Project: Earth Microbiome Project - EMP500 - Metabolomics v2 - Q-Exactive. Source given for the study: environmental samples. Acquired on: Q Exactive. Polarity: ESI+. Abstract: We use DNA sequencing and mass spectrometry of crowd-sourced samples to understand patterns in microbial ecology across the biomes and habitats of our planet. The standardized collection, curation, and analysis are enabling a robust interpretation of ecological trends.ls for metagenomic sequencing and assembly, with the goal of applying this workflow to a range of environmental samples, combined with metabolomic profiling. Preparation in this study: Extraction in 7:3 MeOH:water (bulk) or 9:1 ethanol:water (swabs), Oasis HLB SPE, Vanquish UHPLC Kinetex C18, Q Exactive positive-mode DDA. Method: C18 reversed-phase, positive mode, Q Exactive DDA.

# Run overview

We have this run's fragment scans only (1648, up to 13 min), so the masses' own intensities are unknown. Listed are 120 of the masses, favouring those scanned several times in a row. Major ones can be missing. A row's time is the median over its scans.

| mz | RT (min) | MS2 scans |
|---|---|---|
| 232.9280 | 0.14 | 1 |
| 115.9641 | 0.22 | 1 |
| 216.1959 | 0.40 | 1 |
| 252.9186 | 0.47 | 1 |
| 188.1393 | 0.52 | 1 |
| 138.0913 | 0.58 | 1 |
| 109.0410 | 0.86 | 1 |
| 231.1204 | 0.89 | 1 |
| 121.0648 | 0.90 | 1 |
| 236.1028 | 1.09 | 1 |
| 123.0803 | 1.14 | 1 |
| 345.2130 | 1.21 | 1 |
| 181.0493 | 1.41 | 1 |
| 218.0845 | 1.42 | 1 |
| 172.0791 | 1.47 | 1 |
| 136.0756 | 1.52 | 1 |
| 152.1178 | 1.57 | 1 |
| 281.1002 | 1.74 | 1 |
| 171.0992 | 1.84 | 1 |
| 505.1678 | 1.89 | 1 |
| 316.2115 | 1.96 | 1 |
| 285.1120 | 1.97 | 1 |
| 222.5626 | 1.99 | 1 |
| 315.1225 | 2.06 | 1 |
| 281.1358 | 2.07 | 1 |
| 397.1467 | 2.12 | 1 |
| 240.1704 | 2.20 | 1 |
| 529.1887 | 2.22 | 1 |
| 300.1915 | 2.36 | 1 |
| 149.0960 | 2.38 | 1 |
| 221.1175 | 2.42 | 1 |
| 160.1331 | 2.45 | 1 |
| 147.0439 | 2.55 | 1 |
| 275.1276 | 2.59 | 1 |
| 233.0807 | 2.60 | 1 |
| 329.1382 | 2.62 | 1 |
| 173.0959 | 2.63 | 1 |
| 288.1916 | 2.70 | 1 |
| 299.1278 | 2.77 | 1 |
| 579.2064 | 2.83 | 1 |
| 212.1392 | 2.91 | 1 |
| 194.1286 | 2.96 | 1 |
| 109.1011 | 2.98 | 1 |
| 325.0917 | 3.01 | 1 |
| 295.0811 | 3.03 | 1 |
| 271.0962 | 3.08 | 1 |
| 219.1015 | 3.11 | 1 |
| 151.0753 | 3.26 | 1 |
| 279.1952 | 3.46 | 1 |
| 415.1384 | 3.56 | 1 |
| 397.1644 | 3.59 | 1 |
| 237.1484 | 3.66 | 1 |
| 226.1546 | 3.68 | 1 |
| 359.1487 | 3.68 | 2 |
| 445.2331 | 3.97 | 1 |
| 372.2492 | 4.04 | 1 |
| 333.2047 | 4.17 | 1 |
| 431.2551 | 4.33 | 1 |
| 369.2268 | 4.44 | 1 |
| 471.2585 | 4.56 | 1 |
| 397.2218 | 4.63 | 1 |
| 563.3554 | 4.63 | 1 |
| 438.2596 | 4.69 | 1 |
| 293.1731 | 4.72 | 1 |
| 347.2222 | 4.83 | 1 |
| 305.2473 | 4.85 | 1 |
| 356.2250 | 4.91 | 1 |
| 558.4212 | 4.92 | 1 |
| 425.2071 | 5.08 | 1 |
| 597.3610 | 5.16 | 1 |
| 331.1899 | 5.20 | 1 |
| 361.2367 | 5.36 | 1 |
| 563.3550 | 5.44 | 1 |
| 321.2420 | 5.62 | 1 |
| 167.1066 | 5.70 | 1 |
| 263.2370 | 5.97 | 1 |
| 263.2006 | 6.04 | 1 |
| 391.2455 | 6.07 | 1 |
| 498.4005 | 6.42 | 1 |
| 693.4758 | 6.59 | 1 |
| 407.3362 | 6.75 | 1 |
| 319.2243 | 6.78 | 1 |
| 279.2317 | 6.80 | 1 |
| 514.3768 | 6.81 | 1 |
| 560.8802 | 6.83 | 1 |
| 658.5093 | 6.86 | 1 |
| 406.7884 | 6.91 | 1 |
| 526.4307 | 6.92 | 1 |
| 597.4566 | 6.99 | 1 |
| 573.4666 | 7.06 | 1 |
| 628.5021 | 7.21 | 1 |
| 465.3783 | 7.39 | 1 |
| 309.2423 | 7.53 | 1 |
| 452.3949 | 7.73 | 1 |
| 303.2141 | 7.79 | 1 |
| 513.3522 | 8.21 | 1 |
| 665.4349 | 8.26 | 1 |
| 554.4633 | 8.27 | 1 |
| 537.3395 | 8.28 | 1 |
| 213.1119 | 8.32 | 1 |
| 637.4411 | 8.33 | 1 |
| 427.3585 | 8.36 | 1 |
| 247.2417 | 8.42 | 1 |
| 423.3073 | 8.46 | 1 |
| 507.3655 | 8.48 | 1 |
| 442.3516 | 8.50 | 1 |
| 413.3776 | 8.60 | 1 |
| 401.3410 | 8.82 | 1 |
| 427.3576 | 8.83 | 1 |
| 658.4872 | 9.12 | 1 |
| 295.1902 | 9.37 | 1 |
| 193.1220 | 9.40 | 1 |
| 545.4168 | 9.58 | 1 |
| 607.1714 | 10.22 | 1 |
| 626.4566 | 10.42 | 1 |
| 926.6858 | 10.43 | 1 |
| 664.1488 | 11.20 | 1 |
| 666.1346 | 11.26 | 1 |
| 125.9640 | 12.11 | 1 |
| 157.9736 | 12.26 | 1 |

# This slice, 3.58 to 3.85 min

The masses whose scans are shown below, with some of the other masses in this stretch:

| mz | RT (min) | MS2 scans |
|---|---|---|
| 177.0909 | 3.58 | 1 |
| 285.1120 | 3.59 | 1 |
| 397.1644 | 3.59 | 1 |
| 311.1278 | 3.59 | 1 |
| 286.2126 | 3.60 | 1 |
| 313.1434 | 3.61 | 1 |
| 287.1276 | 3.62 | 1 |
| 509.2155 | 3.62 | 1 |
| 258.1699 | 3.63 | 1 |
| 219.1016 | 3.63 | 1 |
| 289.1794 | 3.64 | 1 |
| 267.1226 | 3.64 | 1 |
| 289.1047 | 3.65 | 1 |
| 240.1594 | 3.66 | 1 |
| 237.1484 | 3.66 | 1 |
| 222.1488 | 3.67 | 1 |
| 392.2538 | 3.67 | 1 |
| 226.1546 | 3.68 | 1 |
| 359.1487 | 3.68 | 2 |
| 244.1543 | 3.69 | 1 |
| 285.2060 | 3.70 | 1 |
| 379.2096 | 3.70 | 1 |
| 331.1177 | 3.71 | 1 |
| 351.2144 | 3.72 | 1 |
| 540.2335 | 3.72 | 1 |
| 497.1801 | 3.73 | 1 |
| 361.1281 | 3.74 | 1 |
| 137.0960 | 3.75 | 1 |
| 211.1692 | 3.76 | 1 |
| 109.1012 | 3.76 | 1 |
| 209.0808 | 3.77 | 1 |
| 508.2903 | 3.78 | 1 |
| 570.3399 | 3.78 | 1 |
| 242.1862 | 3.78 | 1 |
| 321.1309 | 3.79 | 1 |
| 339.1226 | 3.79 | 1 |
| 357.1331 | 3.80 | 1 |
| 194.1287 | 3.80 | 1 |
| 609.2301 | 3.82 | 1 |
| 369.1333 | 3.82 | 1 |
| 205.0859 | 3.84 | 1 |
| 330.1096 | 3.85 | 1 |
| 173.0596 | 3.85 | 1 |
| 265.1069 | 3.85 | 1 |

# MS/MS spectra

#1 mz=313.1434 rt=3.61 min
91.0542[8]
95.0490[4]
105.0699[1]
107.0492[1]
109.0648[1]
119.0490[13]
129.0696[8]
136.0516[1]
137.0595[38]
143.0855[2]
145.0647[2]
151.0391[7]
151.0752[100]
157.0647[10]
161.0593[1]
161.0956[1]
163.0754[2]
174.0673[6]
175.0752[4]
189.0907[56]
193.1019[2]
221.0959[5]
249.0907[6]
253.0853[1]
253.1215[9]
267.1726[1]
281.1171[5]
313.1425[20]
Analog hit: 1-(4-hydroxy-3-methoxyphenyl)-6-methoxy-2,3-dimethyl-3,4-dihydro-1H-naphthalene-2,7-diol | COc1cc(C2c3cc(O)c(OC)cc3CC(C)C2(C)O)ccc1O | [M+H-H2O]+ | delta -14.0157 | -CH2. Ion formula C19H21O4+. The link is tentative.
Peak formulas, by exact mass: 91.0542 = C7H7+; 105.0699 = C8H9+; 107.0492 = C7H7O+; 119.0490 = C8H7O+; 129.0696 = C10H9+; 137.0595 = C8H9O2+; 143.0855 = C11H11+; 145.0647 = C10H9O+; 151.0752 = C9H11O2+; 157.0647 = C11H9O+; 175.0752 = C11H11O2+; 189.0907 = C12H13O2+; 313.1425 = C19H21O4+ (precursor)

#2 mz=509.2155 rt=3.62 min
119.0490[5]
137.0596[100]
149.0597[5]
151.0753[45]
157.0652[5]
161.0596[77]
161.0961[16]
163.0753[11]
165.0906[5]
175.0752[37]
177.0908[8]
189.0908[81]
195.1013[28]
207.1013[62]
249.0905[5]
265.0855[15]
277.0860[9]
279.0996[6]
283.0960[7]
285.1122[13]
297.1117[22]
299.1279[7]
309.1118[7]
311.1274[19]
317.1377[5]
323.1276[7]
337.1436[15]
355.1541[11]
Ion C29H33O8+, likely [M+H]+ of C29H32O8; structure open. Confidence 0.85.
Peak formulas, by exact mass: 119.0490 = C8H7O+; 137.0596 = C8H9O2+; 149.0597 = C9H9O2+; 151.0753 = C9H11O2+; 157.0652 = C11H9O+; 161.0596 = C10H9O2+; 161.0961 = C11H13O+; 163.0753 = C10H11O2+; 165.0906 = C10H13O2+; 175.0752 = C11H11O2+; 177.0908 = C11H13O2+; 189.0908 = C12H13O2+; 195.1013 = C11H15O3+; 207.1013 = C12H15O3+; 249.0905 = C17H13O2+; 265.0855 = C17H13O3+; 277.0860 = C18H13O3+; 283.0960 = C17H15O4+; 285.1122 = C17H17O4+; 297.1117 = C18H17O4+; 299.1279 = C18H19O4+; 309.1118 = C19H17O4+; 311.1274 = C19H19O4+; 317.1377 = C18H21O5+; 323.1276 = C20H19O4+; 337.1436 = C21H21O4+; 355.1541 = C21H23O5+

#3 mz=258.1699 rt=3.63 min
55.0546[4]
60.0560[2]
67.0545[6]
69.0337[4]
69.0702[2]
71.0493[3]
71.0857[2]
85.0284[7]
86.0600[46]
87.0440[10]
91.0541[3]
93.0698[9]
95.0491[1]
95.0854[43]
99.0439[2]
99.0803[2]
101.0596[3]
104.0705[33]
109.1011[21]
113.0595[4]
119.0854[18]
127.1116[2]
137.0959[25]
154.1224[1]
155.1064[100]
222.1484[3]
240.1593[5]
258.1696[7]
Ion C13H24NO4+, likely [M+H]+ of C13H23NO4; structure open. Confidence 0.88.
Peak formulas, by exact mass: 67.0545 = C5H7+; 85.0284 = C4H5O2+; 86.0600 = C4H8NO+; 87.0440 = C4H7O2+; 93.0698 = C7H9+; 95.0854 = C7H11+; 104.0705 = C4H10NO2+; 109.1011 = C8H13+; 119.0854 = C9H11+; 137.0959 = C9H13O+; 155.1064 = C9H15O2+; 240.1593 = C13H22NO3+ (H2O lost); 258.1696 = C13H24NO4+ (precursor)

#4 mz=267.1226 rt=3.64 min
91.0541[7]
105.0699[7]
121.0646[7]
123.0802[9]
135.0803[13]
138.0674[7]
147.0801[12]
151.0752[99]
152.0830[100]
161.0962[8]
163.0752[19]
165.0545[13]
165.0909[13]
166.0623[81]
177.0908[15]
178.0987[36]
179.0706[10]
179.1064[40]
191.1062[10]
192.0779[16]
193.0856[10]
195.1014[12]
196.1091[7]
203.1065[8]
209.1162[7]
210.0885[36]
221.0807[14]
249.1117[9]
Composition C14H19O5+; not identified further. Confidence 0.97.
Peak formulas, by exact mass: 91.0541 = C7H7+; 105.0699 = C8H9+; 121.0646 = C8H9O+; 123.0802 = C8H11O+; 135.0803 = C9H11O+; 147.0801 = C10H11O+; 151.0752 = C9H11O2+; 152.0830 = C9H12O2+•; 161.0962 = C11H13O+; 163.0752 = C10H11O2+; 165.0545 = C9H9O3+; 165.0909 = C10H13O2+; 166.0623 = C9H10O3+•; 177.0908 = C11H13O2+ (C3H6O3 lost); 178.0987 = C11H14O2+•; 179.0706 = C10H11O3+ (C4H8O2 lost); 179.1064 = C11H15O2+ (C3H4O3 lost); 191.1062 = C12H15O2+ (C2H4O3 lost); 192.0779 = C11H12O3+•; 193.0856 = C11H13O3+ (C3H6O2 lost); 195.1014 = C11H15O3+ (C3H4O2 lost); 203.1065 = C13H15O2+ (CH2O2 + H2O lost); 209.1162 = C12H17O3+ (C2H2O2 lost); 210.0885 = C11H14O4+•; 221.0807 = C12H13O4+ (C2H6O lost); 249.1117 = C14H17O4+ (H2O lost)

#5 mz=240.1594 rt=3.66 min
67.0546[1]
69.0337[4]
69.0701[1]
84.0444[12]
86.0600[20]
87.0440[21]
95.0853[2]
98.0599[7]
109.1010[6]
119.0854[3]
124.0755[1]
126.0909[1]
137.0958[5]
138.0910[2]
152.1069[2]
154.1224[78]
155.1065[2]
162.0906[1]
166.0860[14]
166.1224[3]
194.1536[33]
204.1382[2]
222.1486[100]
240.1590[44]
Appears at about the same time as scan 3, and together they fit one molecule, C13H23NO4, as [M+H]+ there and [M+H-H2O]+ here. That would make the ion C13H22NO3+.
Peak formulas, by exact mass: 86.0600 = C4H8NO+; 87.0440 = C4H7O2+; 98.0599 = C5H8NO+; 119.0854 = C9H11+; 126.0909 = C7H12NO+; 137.0958 = C9H13O+; 154.1224 = C9H16NO+ (C4H6O2 lost); 204.1382 = C13H18NO+ (2 H2O lost); 222.1486 = C13H20NO2+ (H2O lost); 240.1590 = C13H22NO3+ (precursor)

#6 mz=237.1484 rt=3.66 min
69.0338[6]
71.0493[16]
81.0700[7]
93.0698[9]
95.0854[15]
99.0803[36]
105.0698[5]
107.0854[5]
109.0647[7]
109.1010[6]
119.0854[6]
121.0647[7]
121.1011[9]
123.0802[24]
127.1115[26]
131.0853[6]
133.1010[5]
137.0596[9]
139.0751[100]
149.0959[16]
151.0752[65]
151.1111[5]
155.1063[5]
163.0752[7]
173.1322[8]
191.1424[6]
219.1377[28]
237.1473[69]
Composition C14H21O3+; not identified further. Confidence 1.00.
Peak formulas, by exact mass: 69.0338 = C4H5O+; 71.0493 = C4H7O+; 81.0700 = C6H9+; 93.0698 = C7H9+; 95.0854 = C7H11+; 99.0803 = C6H11O+; 105.0698 = C8H9+; 107.0854 = C8H11+; 109.0647 = C7H9O+; 109.1010 = C8H13+; 119.0854 = C9H11+; 121.0647 = C8H9O+; 121.1011 = C9H13+; 123.0802 = C8H11O+; 127.1115 = C8H15O+; 131.0853 = C10H11+; 133.1010 = C10H13+; 137.0596 = C8H9O2+; 139.0751 = C8H11O2+ (C6H10O lost); 149.0959 = C10H13O+ (C4H8O2 lost); 151.0752 = C9H11O2+ (C5H10O lost); 151.1111 = C10H15O+ (C4H6O2 lost); 155.1063 = C9H15O2+ (C5H6O lost); 163.0752 = C10H11O2+ (C4H10O lost); 173.1322 = C13H17+ (CH2O2 + H2O lost); 191.1424 = C13H19O+ (CH2O2 lost); 219.1377 = C14H19O2+ (H2O lost); 237.1473 = C14H21O3+ (precursor)

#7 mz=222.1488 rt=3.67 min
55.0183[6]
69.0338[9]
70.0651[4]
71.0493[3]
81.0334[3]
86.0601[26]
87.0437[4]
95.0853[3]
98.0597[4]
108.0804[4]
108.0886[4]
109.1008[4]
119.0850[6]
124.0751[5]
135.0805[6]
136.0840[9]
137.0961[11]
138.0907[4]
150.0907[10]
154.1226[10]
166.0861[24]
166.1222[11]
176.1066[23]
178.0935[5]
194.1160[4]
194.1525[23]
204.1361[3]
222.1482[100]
Composition C13H20NO2+; not identified further. Confidence 0.99.
Peak formulas, by exact mass: 55.0183 = C3H3O+; 69.0338 = C4H5O+; 70.0651 = C4H8N+; 71.0493 = C4H7O+; 81.0334 = C5H5O+; 86.0601 = C4H8NO+; 87.0437 = C4H7O2+; 95.0853 = C7H11+; 98.0597 = C5H8NO+; 108.0804 = C7H10N+; 109.1008 = C8H13+; 119.0850 = C9H11+; 124.0751 = C7H10NO+ (C6H10O lost); 135.0805 = C9H11O+ (C4H9NO lost); 137.0961 = C9H13O+ (C4H7NO lost); 138.0907 = C8H12NO+ (C5H8O lost); 150.0907 = C9H12NO+ (C4H8O lost); 154.1226 = C9H16NO+ (C4H4O lost); 166.0861 = C9H12NO2+ (C4H8 lost); 166.1222 = C10H16NO+ (C3H4O lost); 176.1066 = C11H14NO+ (C2H6O lost); 222.1482 = C13H20NO2+ (precursor)

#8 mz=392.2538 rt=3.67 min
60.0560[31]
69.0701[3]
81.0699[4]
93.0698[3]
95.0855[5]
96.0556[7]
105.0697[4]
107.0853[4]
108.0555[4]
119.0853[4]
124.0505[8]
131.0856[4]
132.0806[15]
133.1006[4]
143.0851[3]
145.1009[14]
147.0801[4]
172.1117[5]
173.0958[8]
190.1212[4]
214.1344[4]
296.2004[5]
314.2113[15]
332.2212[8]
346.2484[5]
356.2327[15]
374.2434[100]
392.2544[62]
Ion C21H34N3O4+, likely [M+H]+ of C21H33N3O4; structure open. Confidence 0.81.
Peak formulas, by exact mass: 81.0699 = C6H9+; 95.0855 = C7H11+; 96.0556 = C4H6N3+; 105.0697 = C8H9+; 124.0505 = C5H6N3O+; 132.0806 = C9H10N+; 145.1009 = C11H13+; 172.1117 = C12H14N+; 173.0958 = C12H13O+; 214.1344 = C13H16N3+; 296.2004 = C20H26NO+; 314.2113 = C20H28NO2+ (CH6N2O2 lost); 332.2212 = C20H30NO3+ (CH4N2O lost); 346.2484 = C20H32N3O2+ (CH2O2 lost); 356.2327 = C21H30N3O2+ (2 H2O lost); 374.2434 = C21H32N3O3+ (H2O lost); 392.2544 = C21H34N3O4+ (precursor)

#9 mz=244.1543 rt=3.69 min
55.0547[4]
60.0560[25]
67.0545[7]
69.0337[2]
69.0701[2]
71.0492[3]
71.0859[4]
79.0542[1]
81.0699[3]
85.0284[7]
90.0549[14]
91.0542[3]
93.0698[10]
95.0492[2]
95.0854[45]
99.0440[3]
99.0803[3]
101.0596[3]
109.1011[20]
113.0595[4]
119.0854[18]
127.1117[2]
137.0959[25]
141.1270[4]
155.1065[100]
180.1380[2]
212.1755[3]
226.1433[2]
Composition C12H22NO4+; not identified further. Confidence 1.00.
Peak formulas, by exact mass: 55.0547 = C4H7+; 67.0545 = C5H7+; 85.0284 = C4H5O2+; 90.0549 = C3H8NO2+; 93.0698 = C7H9+; 95.0854 = C7H11+; 109.1011 = C8H13+; 113.0595 = C6H9O2+; 119.0854 = C9H11+; 137.0959 = C9H13O+; 155.1065 = C9H15O2+ (C3H7NO2 lost)

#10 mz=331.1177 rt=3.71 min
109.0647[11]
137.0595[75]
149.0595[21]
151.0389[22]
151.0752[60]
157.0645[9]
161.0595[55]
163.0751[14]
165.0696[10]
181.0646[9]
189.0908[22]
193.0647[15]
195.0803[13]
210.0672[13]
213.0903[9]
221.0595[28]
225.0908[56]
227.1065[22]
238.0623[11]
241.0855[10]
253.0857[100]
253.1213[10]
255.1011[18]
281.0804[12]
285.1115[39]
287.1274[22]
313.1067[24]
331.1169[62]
Ion C18H19O6+, likely [M+H]+ of C18H18O6; structure open. Confidence 0.94.
Peak formulas, by exact mass: 109.0647 = C7H9O+; 137.0595 = C8H9O2+; 149.0595 = C9H9O2+; 151.0389 = C8H7O3+; 151.0752 = C9H11O2+; 157.0645 = C11H9O+; 161.0595 = C10H9O2+; 163.0751 = C10H11O2+; 165.0696 = C13H9+; 181.0646 = C13H9O+; 189.0908 = C12H13O2+; 193.0647 = C14H9O+; 195.0803 = C14H11O+; 210.0672 = C14H10O2+•; 213.0903 = C14H13O2+; 221.0595 = C15H9O2+; 225.0908 = C15H13O2+; 227.1065 = C15H15O2+; 238.0623 = C15H10O3+•; 241.0855 = C15H13O3+ (C3H6O3 lost); 253.0857 = C16H13O3+ (C2H6O3 lost); 253.1213 = C17H17O2+ (CH2O4 lost); 255.1011 = C16H15O3+ (C2H4O3 lost); 281.0804 = C17H13O4+; 285.1115 = C17H17O4+ (CH2O2 lost); 287.1274 = C17H19O4+ (CO2 lost); 313.1067 = C18H17O5+ (H2O lost); 331.1169 = C18H19O6+ (precursor)
Structure candidates for C18H18O6 [M+H]+, most likely first: Ficusal, COc1cc(C2Oc3c(OC)cc(C=O)cc3C2CO)ccc1O (29%); COc1cc(O)cc(C2Oc3c(OC)cc(C=O)cc3C2CO)c1 (5%); 3,4-bis(4-hydroxy-3-methoxyphenyl)oxolan-2-one, COc1cc(C2COC(=O)C2c2ccc(O)c(OC)c2)ccc1O (5%); none of these (61%)

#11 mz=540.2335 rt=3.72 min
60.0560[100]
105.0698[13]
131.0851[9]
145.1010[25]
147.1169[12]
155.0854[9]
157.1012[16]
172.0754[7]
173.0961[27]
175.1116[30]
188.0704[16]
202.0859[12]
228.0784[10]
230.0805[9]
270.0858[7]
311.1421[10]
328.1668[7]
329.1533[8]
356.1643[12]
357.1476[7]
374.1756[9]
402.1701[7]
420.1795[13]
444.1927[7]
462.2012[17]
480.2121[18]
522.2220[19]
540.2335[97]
Precursor loses H2O to 522.2220, C2H4O2 to 480.2121. Formula candidates: C28H34N3O8+ 0.71. If right, neutral C28H33N3O8, [M+H]+. Assuming C28H34N3O8+: peaks explained: 522.2220 C28H32N3O7+, 480.2121 C26H30N3O6+, 462.2012 C26H28N3O5+, 444.1927 C26H26N3O4+, 420.1795 C25H26NO5+, 402.1701 C25H24NO4+, 374.1756 C24H24NO3+, 357.1476 C24H21O3+, 356.1643 C24H22NO2+, 329.1533 C23H21O2+, 311.1421 C23H19O+, 230.0805 C13H12NO3+, 202.0859 C12H12NO2+, 188.0704 C11H10NO2+, 175.1116 C12H15O+, 173.0961 C12H13O+, 172.0754 C11H10NO+, 157.1012 C12H13+, 155.0854 C12H11+, 147.1169 C11H15+, 145.1010 C11H13+, 131.0851 C10H11+, 105.0698 C8H9+. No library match.

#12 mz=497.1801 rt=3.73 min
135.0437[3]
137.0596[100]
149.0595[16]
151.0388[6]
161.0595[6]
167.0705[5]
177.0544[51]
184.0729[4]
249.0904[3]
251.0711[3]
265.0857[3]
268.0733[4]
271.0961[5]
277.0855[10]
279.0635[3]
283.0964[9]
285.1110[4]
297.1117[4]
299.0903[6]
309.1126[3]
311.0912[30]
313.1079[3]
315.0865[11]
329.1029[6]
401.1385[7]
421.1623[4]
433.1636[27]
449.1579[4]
Composition C27H29O9+; not identified further. Confidence 0.95.
Peak formulas, by exact mass: 137.0596 = C8H9O2+; 149.0595 = C9H9O2+; 151.0388 = C8H7O3+; 161.0595 = C10H9O2+; 167.0705 = C9H11O3+; 177.0544 = C10H9O3+; 271.0961 = C16H15O4+; 277.0855 = C18H13O3+; 283.0964 = C17H15O4+; 297.1117 = C18H17O4+; 299.0903 = C17H15O5+; 311.0912 = C18H15O5+; 315.0865 = C17H15O6+; 401.1385 = C25H21O5+; 433.1636 = C26H25O6+ (CH2O2 + H2O lost)

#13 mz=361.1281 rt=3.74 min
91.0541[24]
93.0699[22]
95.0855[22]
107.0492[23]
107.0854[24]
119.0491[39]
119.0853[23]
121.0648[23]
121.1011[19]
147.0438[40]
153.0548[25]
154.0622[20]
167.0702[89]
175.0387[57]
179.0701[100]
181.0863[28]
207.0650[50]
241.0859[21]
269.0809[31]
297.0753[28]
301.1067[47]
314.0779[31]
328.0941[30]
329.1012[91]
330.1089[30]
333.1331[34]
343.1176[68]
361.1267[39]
Composition C19H21O7+; not identified further. Confidence 1.00.
Peak formulas, by exact mass: 91.0541 = C7H7+; 93.0699 = C7H9+; 95.0855 = C7H11+; 107.0492 = C7H7O+; 107.0854 = C8H11+; 119.0491 = C8H7O+; 119.0853 = C9H11+; 121.0648 = C8H9O+; 121.1011 = C9H13+; 147.0438 = C9H7O2+; 153.0548 = C8H9O3+; 154.0622 = C8H10O3+•; 167.0702 = C9H11O3+; 175.0387 = C10H7O3+; 179.0701 = C10H11O3+; 181.0863 = C10H13O3+; 207.0650 = C11H11O4+; 241.0859 = C15H13O3+; 269.0809 = C16H13O4+ (C3H8O3 lost); 297.0753 = C17H13O5+; 301.1067 = C17H17O5+ (C2H4O2 lost); 314.0779 = C17H14O6+•; 328.0941 = C18H16O6+•; 329.1012 = C18H17O6+ (CH4O lost); 330.1089 = C18H18O6+•; 333.1331 = C18H21O6+ (CO lost); 343.1176 = C19H19O6+ (H2O lost); 361.1267 = C19H21O7+ (precursor)

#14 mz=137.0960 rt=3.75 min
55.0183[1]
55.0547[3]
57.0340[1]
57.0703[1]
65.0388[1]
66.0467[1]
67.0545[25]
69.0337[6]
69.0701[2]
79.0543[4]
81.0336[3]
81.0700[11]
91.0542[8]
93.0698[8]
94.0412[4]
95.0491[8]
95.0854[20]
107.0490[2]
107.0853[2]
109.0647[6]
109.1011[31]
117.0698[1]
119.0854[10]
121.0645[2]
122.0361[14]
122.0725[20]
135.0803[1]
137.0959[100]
Composition C9H13O+; not identified further. Confidence 1.00.
Peak formulas, by exact mass: 55.0547 = C4H7+ (C5H6O lost); 67.0545 = C5H7+ (C4H6O lost); 69.0337 = C4H5O+ (C5H8 lost); 69.0701 = C5H9+ (C4H4O lost); 79.0543 = C6H7+ (C3H6O lost); 81.0336 = C5H5O+ (C4H8 lost); 81.0700 = C6H9+ (C3H4O lost); 91.0542 = C7H7+ (C2H6O lost); 93.0698 = C7H9+ (C2H4O lost); 94.0412 = C6H6O+•; 95.0491 = C6H7O+ (C3H6 lost); 95.0854 = C7H11+ (C2H2O lost); 107.0490 = C7H7O+ (C2H6 lost); 107.0853 = C8H11+ (CH2O lost); 109.0647 = C7H9O+ (C2H4 lost); 109.1011 = C8H13+ (CO lost); 119.0854 = C9H11+ (H2O lost); 121.0645 = C8H9O+ (CH4 lost); 122.0725 = C8H10O+•; 137.0959 = C9H13O+ (precursor)

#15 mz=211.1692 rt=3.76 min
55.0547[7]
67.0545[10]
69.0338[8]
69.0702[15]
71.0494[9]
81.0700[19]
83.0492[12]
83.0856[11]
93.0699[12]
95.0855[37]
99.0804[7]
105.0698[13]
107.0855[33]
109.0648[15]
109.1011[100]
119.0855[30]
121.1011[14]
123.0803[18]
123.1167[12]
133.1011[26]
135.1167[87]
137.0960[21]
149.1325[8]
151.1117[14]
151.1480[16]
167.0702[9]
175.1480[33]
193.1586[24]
Ion C13H23O2+, likely [M+H]+ of C13H22O2; structure open. Confidence 0.83.
Peak formulas, by exact mass: 55.0547 = C4H7+; 67.0545 = C5H7+; 69.0338 = C4H5O+; 69.0702 = C5H9+; 71.0494 = C4H7O+; 81.0700 = C6H9+; 83.0492 = C5H7O+; 83.0856 = C6H11+; 93.0699 = C7H9+; 95.0855 = C7H11+; 99.0804 = C6H11O+; 105.0698 = C8H9+; 107.0855 = C8H11+; 109.0648 = C7H9O+; 109.1011 = C8H13+; 121.1011 = C9H13+ (C4H10O2 lost); 123.0803 = C8H11O+ (C5H12O lost); 123.1167 = C9H15+ (C4H8O2 lost); 133.1011 = C10H13+; 135.1167 = C10H15+ (C3H8O2 lost); 137.0960 = C9H13O+ (C4H10O lost); 149.1325 = C11H17+ (C2H6O2 lost); 151.1117 = C10H15O+ (C3H8O lost); 151.1480 = C11H19+ (C2H4O2 lost); 175.1480 = C13H19+ (2 H2O lost); 193.1586 = C13H21O+ (H2O lost)

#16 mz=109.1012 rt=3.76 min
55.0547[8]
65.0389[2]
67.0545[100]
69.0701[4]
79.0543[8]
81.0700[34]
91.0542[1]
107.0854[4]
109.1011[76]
Composition C8H13+; not identified further. Confidence 1.00.
Peak formulas, by exact mass: 55.0547 = C4H7+ (C4H6 lost); 67.0545 = C5H7+ (C3H6 lost); 79.0543 = C6H7+ (C2H6 lost); 81.0700 = C6H9+ (C2H4 lost); 109.1011 = C8H13+ (precursor)

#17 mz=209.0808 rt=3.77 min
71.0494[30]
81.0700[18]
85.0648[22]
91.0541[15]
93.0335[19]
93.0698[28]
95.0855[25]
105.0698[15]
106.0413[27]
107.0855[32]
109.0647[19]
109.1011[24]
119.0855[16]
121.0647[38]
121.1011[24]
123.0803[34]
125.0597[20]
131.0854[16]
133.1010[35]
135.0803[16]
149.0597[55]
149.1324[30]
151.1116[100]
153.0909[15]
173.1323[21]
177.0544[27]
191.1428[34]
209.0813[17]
Composition C11H13O4+; not identified further. Confidence 1.00.
Peak formulas, by exact mass: 71.0494 = C4H7O+; 81.0700 = C6H9+; 85.0648 = C5H9O+; 91.0541 = C7H7+; 93.0335 = C6H5O+; 93.0698 = C7H9+; 95.0855 = C7H11+; 105.0698 = C8H9+; 106.0413 = C7H6O+•; 107.0855 = C8H11+; 109.0647 = C7H9O+; 109.1011 = C8H13+ (C3O4 lost); 119.0855 = C9H11+ (C2H2O4 lost); 121.0647 = C8H9O+ (C3H4O3 lost); 121.1011 = C9H13+ (C2O4 lost); 123.0803 = C8H11O+ (C3H2O3 lost); 125.0597 = C7H9O2+ (C4H4O2 lost); 131.0854 = C10H11+ (CH2O4 lost); 135.0803 = C9H11O+ (C2H2O3 lost); 149.0597 = C9H9O2+ (C2H4O2 lost); 153.0909 = C9H13O2+ (C2O2 lost); 177.0544 = C10H9O3+ (CH4O lost); 209.0813 = C11H13O4+ (precursor)

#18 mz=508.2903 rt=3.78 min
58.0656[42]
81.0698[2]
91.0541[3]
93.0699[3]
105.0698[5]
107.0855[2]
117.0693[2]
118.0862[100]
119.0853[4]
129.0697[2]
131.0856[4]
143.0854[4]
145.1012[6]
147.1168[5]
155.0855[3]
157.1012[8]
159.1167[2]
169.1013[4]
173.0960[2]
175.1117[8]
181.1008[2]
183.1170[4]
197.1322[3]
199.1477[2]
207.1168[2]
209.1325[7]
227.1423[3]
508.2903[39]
Level 3: related to the [M+H]+ ion of Colforsin daropate, C=CC1(C)CC(=O)C2(O)C(C)(O1)C(OC(C)=O)C(OC(=O)CCN(C)C)C1C(C)(C)CCC(O)C12C, with -H2 (-2.0157 Da). Ion C27H42NO8+, neutral C27H41NO8. The formula is firmer than the structure.
Peak formulas, by exact mass: 58.0656 = C3H8N+; 81.0698 = C6H9+; 91.0541 = C7H7+; 93.0699 = C7H9+; 105.0698 = C8H9+; 107.0855 = C8H11+; 118.0862 = C5H12NO2+; 119.0853 = C9H11+; 129.0697 = C10H9+; 131.0856 = C10H11+; 145.1012 = C11H13+; 147.1168 = C11H15+; 157.1012 = C12H13+; 159.1167 = C12H15+; 173.0960 = C12H13O+; 175.1117 = C12H15O+; 508.2903 = C27H42NO8+ (precursor)

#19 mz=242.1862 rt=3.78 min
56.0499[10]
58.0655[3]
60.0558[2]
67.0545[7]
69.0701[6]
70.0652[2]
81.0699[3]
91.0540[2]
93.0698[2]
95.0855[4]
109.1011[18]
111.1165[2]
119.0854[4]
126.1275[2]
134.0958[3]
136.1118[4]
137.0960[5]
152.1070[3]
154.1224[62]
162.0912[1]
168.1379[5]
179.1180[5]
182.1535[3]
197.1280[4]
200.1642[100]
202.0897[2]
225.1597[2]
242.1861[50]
Composition C12H24N3O2+; not identified further. Confidence 0.95.
Peak formulas, by exact mass: 56.0499 = C3H6N+; 67.0545 = C5H7+; 69.0701 = C5H9+; 95.0855 = C7H11+; 109.1011 = C8H13+; 136.1118 = C9H14N+; 137.0960 = C9H13O+; 154.1224 = C9H16NO+ (C3H8N2O lost); 168.1379 = C10H18NO+ (C2H6N2O lost); 179.1180 = C10H15N2O+; 197.1280 = C10H17N2O2+ (C2H7N lost); 200.1642 = C11H22NO2+ (CH2N2 lost); 242.1861 = C12H24N3O2+ (precursor)

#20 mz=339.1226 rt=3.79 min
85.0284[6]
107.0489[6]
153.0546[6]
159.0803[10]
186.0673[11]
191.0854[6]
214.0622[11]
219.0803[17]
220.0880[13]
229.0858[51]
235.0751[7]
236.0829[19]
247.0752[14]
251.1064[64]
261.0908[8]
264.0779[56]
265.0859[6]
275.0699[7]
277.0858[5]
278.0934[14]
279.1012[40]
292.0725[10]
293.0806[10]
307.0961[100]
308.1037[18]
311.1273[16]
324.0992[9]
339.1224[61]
Composition C20H19O5+; not identified further. Confidence 1.00.
Peak formulas, by exact mass: 85.0284 = C4H5O2+; 107.0489 = C7H7O+; 153.0546 = C8H9O3+; 159.0803 = C11H11O+; 186.0673 = C12H10O2+•; 191.0854 = C15H11+; 214.0622 = C13H10O3+•; 219.0803 = C16H11O+; 220.0880 = C16H12O+•; 229.0858 = C14H13O3+; 235.0751 = C16H11O2+; 236.0829 = C16H12O2+•; 247.0752 = C17H11O2+ (C3H8O3 lost); 251.1064 = C17H15O2+ (C3H4O3 lost); 261.0908 = C18H13O2+ (C2H6O3 lost); 264.0779 = C17H12O3+•; 265.0859 = C17H13O3+ (C3H6O2 lost); 275.0699 = C18H11O3+; 277.0858 = C18H13O3+ (C2H6O2 lost); 278.0934 = C18H14O3+•; 279.1012 = C18H15O3+ (C2H4O2 lost); 293.0806 = C18H13O4+ (C2H6O lost); 307.0961 = C19H15O4+ (CH4O lost); 308.1037 = C19H16O4+•; 311.1273 = C19H19O4+ (CO lost); 339.1224 = C20H19O5+ (precursor)

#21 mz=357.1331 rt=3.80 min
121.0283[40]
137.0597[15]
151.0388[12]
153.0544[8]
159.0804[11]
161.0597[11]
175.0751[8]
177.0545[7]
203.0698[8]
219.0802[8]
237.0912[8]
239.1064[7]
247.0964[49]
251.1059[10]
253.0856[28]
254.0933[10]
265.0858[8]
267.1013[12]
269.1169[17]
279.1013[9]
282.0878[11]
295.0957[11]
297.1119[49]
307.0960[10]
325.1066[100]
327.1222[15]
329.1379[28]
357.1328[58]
Composition C20H21O6+; not identified further. Confidence 0.99.
Peak formulas, by exact mass: 121.0283 = C7H5O2+; 137.0597 = C8H9O2+; 151.0388 = C8H7O3+; 153.0544 = C8H9O3+; 159.0804 = C11H11O+; 161.0597 = C10H9O2+; 175.0751 = C11H11O2+; 177.0545 = C10H9O3+; 203.0698 = C12H11O3+; 219.0802 = C16H11O+; 237.0912 = C16H13O2+; 239.1064 = C16H15O2+; 247.0964 = C14H15O4+; 251.1059 = C17H15O2+; 253.0856 = C16H13O3+; 254.0933 = C16H14O3+•; 265.0858 = C17H13O3+ (C3H8O3 lost); 267.1013 = C17H15O3+ (C3H6O3 lost); 269.1169 = C17H17O3+ (C3H4O3 lost); 279.1013 = C18H15O3+ (C2H6O3 lost); 282.0878 = C17H14O4+•; 295.0957 = C18H15O4+ (C2H6O2 lost); 297.1119 = C18H17O4+ (C2H4O2 lost); 307.0960 = C19H15O4+; 325.1066 = C19H17O5+ (CH4O lost); 327.1222 = C19H19O5+ (CH2O lost); 329.1379 = C19H21O5+ (CO lost); 357.1328 = C20H21O6+ (precursor)

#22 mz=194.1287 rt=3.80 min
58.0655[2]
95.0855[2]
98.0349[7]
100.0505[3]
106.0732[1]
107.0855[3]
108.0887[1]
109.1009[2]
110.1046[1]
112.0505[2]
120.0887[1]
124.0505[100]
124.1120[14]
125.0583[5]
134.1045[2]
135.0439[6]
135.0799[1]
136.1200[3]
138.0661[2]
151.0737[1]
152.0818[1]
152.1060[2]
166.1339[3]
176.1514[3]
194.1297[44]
Composition C10H16N3O+; not identified further. Confidence 0.97.
Peak formulas, by exact mass: 98.0349 = C3H4N3O+ (C7H12 lost); 124.0505 = C5H6N3O+ (C5H10 lost); 124.1120 = C8H14N+ (C2H2N2O lost); 194.1297 = C10H16N3O+ (precursor)

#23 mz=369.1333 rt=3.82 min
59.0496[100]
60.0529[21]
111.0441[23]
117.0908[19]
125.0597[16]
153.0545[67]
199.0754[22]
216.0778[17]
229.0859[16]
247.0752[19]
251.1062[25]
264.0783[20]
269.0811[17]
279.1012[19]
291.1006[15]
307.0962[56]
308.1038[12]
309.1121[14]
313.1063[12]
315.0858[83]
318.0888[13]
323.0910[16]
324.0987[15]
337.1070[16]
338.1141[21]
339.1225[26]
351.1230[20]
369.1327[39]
Composition C21H21O6+; not identified further. Confidence 0.99.
Peak formulas, by exact mass: 59.0496 = C3H7O+; 111.0441 = C6H7O2+; 117.0908 = C6H13O2+; 125.0597 = C7H9O2+; 153.0545 = C8H9O3+; 199.0754 = C13H11O2+; 216.0778 = C13H12O3+•; 229.0859 = C14H13O3+; 247.0752 = C17H11O2+; 251.1062 = C17H15O2+; 264.0783 = C17H12O3+•; 269.0811 = C16H13O4+; 279.1012 = C18H15O3+ (C3H6O3 lost); 291.1006 = C19H15O3+ (C2H6O3 lost); 307.0962 = C19H15O4+ (C2H6O2 lost); 308.1038 = C19H16O4+•; 309.1121 = C19H17O4+ (C2H4O2 lost); 313.1063 = C18H17O5+ (C3H4O lost); 315.0858 = C17H15O6+ (C4H6 lost); 318.0888 = C20H14O4+•; 323.0910 = C19H15O5+ (C2H6O lost); 324.0987 = C19H16O5+•; 337.1070 = C20H17O5+ (CH4O lost); 338.1141 = C20H18O5+•; 339.1225 = C20H19O5+ (CH2O lost); 351.1230 = C21H19O5+ (H2O lost); 369.1327 = C21H21O6+ (precursor)

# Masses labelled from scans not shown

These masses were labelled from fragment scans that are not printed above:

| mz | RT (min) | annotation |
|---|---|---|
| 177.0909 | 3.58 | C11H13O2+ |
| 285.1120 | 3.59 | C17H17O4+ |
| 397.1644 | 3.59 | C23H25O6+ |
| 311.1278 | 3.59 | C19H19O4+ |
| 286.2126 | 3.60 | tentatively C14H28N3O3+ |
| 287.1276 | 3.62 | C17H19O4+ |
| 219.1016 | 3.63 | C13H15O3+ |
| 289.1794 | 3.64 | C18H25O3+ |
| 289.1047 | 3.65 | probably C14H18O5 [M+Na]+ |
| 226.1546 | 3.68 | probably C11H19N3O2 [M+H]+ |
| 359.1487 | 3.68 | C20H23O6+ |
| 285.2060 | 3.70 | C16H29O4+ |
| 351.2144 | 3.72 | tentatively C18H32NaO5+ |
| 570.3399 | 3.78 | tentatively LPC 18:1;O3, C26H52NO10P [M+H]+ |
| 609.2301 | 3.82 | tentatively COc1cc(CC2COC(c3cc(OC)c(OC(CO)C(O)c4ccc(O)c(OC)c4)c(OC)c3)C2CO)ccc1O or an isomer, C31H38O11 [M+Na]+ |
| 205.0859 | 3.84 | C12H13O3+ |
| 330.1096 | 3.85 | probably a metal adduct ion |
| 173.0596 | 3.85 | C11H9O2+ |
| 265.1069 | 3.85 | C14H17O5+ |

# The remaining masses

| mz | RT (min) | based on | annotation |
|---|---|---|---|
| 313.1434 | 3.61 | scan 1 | C19H21O4+ |
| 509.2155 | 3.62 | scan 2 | probably C29H32O8 [M+H]+ |
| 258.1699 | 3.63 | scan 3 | probably C13H23NO4 [M+H]+ |
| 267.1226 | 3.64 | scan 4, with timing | probably [M+H]+ of the molecule that gives 289.1047 (C14H18O5) |
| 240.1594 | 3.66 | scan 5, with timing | probably [M+H-H2O]+ of the molecule that gives 258.1699 (C13H23NO4) |
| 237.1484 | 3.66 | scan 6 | C14H21O3+ |
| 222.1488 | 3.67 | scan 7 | C13H20NO2+ |
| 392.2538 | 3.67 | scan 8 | probably C21H33N3O4 [M+H]+ |
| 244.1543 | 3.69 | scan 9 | C12H22NO4+ |
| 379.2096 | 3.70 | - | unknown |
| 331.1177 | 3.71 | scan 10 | probably C18H18O6 [M+H]+ |
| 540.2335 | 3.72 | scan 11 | unknown |
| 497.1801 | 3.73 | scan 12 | C27H29O9+ |
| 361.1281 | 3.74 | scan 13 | C19H21O7+ |
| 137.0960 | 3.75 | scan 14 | C9H13O+ |
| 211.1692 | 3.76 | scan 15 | probably C13H22O2 [M+H]+ |
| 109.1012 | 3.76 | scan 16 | C8H13+ |
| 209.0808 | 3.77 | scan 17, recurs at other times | C11H13O4+ (perhaps background, or a peak's tail) |
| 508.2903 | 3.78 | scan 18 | probably C27H41NO8 [M+H]+ |
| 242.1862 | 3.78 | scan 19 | C12H24N3O2+ |
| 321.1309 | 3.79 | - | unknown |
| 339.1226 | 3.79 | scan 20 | C20H19O5+ |
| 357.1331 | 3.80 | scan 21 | C20H21O6+ |
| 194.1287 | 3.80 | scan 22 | C10H16N3O+ |
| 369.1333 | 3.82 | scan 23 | C21H21O6+ |

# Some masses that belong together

- At 3.63 min, 2 masses probably come from one molecule, C13H23NO4: 258.1699 [M+H]+ and 240.1594 [M+H-H2O]+.
- At 3.65 min, 2 masses probably come from one molecule, C14H18O5: 289.1047 [M+Na]+ and 267.1226 [M+H]+.